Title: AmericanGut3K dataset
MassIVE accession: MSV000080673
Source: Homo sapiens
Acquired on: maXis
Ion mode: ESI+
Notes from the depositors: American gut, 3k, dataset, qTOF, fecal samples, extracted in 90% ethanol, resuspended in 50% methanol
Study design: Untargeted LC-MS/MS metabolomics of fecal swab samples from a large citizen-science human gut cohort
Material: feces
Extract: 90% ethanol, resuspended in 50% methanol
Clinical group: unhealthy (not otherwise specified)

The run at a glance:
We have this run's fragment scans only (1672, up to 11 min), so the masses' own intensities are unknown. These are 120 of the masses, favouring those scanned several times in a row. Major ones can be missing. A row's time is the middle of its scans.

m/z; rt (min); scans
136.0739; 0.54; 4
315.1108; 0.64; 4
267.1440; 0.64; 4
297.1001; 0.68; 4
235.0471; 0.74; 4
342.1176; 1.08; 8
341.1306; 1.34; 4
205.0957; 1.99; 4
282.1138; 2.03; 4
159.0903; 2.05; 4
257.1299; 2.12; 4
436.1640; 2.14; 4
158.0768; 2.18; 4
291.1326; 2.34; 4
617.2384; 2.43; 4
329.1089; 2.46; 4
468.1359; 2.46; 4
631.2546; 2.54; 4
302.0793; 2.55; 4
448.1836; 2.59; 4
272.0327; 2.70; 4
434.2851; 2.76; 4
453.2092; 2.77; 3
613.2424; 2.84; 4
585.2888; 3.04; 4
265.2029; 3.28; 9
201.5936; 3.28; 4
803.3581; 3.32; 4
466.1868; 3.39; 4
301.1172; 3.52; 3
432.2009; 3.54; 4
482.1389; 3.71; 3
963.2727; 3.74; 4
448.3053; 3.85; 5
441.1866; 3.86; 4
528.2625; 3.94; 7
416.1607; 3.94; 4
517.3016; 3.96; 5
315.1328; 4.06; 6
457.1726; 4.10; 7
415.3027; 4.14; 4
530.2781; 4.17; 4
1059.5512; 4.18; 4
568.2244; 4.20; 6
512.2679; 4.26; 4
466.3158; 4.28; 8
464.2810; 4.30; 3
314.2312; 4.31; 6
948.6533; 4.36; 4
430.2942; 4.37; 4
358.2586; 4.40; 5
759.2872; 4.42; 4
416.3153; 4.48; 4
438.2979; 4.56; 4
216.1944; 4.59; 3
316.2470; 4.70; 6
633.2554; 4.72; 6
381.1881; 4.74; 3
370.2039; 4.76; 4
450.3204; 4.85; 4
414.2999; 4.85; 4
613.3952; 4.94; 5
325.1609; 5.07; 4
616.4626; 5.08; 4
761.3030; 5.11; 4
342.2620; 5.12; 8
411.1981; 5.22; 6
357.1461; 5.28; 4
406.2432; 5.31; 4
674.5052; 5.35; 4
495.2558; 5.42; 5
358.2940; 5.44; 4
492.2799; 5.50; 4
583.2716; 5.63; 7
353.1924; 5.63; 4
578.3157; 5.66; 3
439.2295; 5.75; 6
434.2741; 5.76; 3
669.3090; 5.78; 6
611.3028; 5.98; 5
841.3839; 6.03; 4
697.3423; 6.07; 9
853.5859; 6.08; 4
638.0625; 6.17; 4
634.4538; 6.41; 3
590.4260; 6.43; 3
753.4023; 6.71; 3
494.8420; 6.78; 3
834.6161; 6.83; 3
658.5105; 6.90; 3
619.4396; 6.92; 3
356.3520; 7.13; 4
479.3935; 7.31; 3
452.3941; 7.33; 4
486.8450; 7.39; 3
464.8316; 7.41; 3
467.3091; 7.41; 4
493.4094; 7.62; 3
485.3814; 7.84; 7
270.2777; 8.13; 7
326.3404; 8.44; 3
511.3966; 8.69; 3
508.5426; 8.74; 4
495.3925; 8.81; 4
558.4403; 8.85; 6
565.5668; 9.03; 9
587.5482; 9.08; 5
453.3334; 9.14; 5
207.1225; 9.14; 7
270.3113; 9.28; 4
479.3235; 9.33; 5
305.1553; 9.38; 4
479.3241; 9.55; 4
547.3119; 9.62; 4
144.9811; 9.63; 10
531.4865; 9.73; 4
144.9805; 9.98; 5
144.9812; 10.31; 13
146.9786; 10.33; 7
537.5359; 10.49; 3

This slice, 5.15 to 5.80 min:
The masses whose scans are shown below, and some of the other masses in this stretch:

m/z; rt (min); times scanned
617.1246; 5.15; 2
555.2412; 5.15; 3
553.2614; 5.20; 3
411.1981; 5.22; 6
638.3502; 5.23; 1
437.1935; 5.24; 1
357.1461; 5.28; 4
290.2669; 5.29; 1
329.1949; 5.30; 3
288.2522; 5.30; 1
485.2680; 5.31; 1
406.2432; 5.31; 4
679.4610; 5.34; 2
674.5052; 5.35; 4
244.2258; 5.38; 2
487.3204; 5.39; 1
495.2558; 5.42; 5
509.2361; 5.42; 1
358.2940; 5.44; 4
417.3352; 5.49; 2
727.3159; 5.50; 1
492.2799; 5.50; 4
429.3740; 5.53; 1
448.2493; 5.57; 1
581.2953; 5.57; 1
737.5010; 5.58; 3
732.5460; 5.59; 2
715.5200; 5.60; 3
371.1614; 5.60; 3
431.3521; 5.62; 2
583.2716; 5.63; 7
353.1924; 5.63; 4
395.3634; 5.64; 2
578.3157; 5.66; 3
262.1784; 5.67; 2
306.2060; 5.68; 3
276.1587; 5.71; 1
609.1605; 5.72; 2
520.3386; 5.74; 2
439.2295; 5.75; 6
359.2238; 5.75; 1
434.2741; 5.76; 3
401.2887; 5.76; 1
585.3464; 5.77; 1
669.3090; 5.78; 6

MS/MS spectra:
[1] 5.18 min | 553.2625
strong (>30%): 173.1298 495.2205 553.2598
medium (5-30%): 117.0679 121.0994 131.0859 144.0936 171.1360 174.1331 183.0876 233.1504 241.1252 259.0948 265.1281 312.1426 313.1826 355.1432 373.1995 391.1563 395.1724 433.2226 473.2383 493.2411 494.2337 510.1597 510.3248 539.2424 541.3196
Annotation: Best ion formula, uncertain: C26H42NaO11+. This scan alone may not settle the call.
Peak formulas, by exact mass: 131.0859 C10H11+ | 144.0936 C11H12+• | 233.1504 C13H22NaO2+ | 265.1281 C11H21O7+ | 373.1995 C20H30NaO5+ | 391.1563 C15H28NaO10+ | 433.2226 C24H33O7+ | 473.2383 C23H37O10+ (C3H5NaO lost) | 539.2424 C25H40NaO11+ (CH2 lost) | 553.2598 precursor

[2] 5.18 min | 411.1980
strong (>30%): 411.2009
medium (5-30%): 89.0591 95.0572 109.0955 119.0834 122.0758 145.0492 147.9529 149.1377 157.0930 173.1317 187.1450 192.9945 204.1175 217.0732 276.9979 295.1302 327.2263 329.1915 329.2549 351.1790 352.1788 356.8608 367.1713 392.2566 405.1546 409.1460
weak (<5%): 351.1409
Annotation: The ion is C19H32NaO8+. This scan alone may not settle the call.

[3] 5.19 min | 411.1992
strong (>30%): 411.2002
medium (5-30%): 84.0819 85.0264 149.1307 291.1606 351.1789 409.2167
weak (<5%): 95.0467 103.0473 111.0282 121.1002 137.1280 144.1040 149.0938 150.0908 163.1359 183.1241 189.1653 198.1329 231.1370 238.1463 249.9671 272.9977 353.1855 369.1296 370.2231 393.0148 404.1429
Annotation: Mass differences fit C2H4O2 to 351.1789, C6H12O6 to 231.1370. By mass alone: 121.1002 C9H13+. Formula: undetermined. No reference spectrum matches.

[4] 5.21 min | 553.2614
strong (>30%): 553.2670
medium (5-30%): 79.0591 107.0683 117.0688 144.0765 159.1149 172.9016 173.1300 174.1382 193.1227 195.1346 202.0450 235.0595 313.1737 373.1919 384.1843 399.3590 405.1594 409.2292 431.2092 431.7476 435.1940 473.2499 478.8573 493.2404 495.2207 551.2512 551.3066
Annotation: Mass differences fit C2H4O2 to 493.2404. By mass alone: 117.0688 C9H9+. Formula: undetermined. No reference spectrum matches.

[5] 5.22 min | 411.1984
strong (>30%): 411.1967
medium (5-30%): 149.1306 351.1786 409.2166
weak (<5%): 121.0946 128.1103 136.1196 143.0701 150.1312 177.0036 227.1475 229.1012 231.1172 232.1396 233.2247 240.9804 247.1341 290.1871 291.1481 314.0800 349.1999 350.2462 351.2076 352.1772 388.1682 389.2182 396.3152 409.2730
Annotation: Best ion formula, uncertain: C19H32NaO8+. This scan alone may not settle the call.

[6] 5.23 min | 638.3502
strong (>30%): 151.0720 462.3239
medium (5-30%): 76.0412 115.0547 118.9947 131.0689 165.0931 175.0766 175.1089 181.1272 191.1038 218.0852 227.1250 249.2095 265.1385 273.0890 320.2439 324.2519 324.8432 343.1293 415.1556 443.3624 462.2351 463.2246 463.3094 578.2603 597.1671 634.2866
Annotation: By mass alone: 115.0547 C9H7+. Formula: undetermined. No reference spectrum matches.

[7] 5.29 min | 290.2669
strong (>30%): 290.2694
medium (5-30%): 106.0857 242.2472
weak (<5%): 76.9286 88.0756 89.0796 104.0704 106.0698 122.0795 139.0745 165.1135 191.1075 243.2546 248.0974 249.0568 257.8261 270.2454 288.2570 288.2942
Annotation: Best ion formula, uncertain: C16H36NO3+. This scan alone may not settle the call.
Peak formulas, by exact mass: 88.0756 C4H10NO+ | 104.0704 C4H10NO2+ | 106.0857 C4H12NO2+ | 242.2472 C15H32NO+ (CH4O2 lost) | 290.2694 precursor

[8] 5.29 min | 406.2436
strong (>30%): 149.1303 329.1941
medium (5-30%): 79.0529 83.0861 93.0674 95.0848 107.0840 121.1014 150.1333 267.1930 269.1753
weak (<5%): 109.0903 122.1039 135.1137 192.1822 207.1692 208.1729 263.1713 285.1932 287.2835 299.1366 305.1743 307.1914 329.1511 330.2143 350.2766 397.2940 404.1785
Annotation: Best ion formula, uncertain: C19H36NO8+. This scan alone may not settle the call. Some main peaks are unassigned, so the spectrum may be mixed.

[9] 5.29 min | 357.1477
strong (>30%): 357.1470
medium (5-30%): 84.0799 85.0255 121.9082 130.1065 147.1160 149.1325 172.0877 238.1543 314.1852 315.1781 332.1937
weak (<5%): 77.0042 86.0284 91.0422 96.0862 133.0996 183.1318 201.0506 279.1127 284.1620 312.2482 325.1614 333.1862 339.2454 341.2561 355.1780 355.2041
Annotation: By mass alone: 149.1325 C11H17+, 147.1160 C11H15+, 84.0799 C5H10N+. Possible markers: 84.0799 (lysine or pipecolate immonium). Formula: undetermined. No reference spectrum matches.

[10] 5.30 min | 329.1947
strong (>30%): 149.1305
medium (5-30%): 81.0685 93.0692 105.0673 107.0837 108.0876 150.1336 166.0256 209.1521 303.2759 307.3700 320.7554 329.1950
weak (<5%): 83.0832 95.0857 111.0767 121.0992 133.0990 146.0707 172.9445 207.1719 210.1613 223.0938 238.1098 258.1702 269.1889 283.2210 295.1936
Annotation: The ion is C17H29O6+. This scan alone may not settle the call. Some main peaks are unassigned, so the spectrum may be mixed.

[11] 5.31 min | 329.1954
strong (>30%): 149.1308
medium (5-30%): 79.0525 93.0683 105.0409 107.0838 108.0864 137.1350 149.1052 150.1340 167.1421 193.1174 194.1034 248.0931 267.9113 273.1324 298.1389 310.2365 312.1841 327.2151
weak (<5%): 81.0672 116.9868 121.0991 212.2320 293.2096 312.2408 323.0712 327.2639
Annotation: Best ion formula, uncertain: C17H29O6+. This scan alone may not settle the call. Some main peaks are unassigned, so the spectrum may be mixed.

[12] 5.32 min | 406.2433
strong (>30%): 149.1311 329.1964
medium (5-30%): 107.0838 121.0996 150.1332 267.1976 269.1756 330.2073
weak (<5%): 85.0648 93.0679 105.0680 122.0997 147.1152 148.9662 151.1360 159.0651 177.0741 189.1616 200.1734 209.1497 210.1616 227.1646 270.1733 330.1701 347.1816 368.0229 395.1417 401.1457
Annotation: Best ion formula, uncertain: C19H36NO8+. This scan alone may not settle the call.
Peak formulas, by exact mass: 149.1311 C11H17+ | 269.1756 C15H25O4+ | 329.1964 C17H29O6+ (C2H7NO2 lost)

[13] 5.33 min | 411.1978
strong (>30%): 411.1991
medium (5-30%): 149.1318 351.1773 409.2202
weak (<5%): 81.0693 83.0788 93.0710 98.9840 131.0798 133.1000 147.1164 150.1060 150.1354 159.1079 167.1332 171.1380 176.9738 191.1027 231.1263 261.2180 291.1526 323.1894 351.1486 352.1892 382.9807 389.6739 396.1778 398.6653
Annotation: Best ion formula, uncertain: C19H32NaO8+. This scan alone may not settle the call.
Peak formulas, by exact mass: 81.0693 C6H9+ | 133.1000 C10H13+ | 147.1164 C11H15+ | 149.1318 C11H17+ | 171.1380 C10H19O2+ | 191.1027 C10H16NaO2+ | 261.2180 C16H30NaO+ | 351.1773 C17H28NaO6+ (C2H4O2 lost) | 352.1892 C19H28O6+• | 411.1991 precursor

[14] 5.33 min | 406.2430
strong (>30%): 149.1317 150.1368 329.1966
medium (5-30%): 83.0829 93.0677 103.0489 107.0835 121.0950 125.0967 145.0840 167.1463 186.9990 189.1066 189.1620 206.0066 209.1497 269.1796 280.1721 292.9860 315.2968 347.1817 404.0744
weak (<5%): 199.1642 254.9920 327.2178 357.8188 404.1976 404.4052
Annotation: Best ion formula, uncertain: C19H36NO8+. This scan alone may not settle the call.
Peak formulas, by exact mass: 125.0967 C8H13O+ | 149.1317 C11H17+ | 327.2178 C18H31O5+ (CH5NO3 lost) | 329.1966 C17H29O6+ (C2H7NO2 lost)

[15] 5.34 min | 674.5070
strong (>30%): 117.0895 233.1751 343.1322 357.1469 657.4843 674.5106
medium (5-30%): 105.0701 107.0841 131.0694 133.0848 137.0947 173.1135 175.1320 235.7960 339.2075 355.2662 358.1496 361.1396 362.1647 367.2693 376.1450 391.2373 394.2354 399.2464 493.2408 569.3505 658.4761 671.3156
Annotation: By mass alone: 105.0701 C8H9+. Formula: undetermined. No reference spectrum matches.

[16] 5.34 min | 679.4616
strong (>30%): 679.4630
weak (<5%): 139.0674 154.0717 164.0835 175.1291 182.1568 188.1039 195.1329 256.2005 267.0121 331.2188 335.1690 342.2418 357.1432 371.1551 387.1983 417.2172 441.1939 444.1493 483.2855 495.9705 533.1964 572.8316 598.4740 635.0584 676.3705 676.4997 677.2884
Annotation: Best ion formula, uncertain: C33H68NaO12+. Another ion of the same compound would help confirm this.

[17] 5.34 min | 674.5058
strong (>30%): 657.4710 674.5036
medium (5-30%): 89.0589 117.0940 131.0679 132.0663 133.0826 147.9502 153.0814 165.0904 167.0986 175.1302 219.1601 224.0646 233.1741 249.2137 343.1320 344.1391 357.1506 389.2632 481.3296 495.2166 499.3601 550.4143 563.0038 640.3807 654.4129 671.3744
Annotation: The ion is C33H72NO12+. This scan alone may not settle the call.

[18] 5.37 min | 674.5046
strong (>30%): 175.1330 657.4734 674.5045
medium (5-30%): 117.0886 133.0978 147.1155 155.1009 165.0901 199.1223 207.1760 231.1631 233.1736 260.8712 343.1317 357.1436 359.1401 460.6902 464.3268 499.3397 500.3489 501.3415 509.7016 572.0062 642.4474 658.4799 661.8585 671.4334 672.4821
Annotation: Best ion formula, uncertain: C33H72NO12+. This scan alone may not settle the call.

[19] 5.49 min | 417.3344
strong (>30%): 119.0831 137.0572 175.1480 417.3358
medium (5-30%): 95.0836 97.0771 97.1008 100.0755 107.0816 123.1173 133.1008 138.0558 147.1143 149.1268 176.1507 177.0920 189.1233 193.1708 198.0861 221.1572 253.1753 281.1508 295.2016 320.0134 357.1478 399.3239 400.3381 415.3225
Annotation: Best ion formula, uncertain: C27H45O3+.

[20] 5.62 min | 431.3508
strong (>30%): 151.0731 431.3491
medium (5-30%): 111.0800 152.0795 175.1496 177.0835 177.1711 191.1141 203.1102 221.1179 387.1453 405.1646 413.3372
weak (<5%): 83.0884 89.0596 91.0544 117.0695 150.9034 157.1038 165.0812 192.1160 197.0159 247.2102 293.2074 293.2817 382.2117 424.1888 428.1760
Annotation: Best ion formula, uncertain: C28H47O3+.

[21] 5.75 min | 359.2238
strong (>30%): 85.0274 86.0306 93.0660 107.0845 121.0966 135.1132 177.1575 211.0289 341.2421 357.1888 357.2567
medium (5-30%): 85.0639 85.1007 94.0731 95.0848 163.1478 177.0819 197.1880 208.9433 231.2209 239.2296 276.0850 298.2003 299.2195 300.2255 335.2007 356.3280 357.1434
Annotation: Best ion formula, uncertain: C22H31O4+. This scan alone may not settle the call.

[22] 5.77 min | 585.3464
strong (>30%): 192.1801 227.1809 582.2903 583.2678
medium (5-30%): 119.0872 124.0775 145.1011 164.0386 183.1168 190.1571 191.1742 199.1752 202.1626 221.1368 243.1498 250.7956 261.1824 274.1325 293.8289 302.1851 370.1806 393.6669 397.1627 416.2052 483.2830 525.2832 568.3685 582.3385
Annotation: By mass alone: 145.1011 C11H13+. Formula: undetermined. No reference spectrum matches.

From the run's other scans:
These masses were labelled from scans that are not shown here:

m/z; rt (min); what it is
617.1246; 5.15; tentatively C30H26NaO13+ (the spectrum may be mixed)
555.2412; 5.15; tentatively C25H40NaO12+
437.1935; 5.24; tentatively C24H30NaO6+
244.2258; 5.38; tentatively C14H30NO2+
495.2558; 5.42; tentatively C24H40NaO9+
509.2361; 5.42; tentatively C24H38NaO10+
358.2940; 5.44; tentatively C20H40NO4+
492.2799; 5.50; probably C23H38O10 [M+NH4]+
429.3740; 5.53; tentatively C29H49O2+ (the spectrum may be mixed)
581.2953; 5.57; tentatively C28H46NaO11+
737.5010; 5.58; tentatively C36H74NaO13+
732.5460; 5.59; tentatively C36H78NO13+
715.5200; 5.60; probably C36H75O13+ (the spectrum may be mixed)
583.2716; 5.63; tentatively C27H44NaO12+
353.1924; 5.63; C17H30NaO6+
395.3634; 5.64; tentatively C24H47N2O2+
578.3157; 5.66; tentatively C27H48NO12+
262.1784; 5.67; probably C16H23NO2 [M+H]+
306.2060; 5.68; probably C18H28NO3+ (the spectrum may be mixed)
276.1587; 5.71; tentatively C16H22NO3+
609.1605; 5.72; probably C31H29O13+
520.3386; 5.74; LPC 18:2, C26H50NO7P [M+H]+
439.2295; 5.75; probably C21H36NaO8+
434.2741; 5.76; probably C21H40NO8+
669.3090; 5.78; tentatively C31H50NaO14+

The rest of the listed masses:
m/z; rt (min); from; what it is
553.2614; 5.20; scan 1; tentatively C26H42NaO11+
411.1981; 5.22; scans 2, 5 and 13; probably C19H32NaO8+
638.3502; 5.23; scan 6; not assigned
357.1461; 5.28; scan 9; not assigned
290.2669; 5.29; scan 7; tentatively C16H36NO3+
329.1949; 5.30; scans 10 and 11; probably C17H29O6+ (the spectrum may be mixed)
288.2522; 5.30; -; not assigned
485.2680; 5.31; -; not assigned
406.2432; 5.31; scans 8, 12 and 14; tentatively C19H36NO8+ (the spectrum may be mixed)
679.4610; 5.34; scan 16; tentatively C33H68NaO12+
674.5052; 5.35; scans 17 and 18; probably C33H72NO12+
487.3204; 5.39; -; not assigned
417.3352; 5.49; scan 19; tentatively C27H45O3+
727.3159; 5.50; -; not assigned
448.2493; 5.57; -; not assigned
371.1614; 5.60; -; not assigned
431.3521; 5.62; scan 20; tentatively C28H47O3+
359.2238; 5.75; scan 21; tentatively C22H31O4+
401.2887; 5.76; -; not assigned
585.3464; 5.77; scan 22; not assigned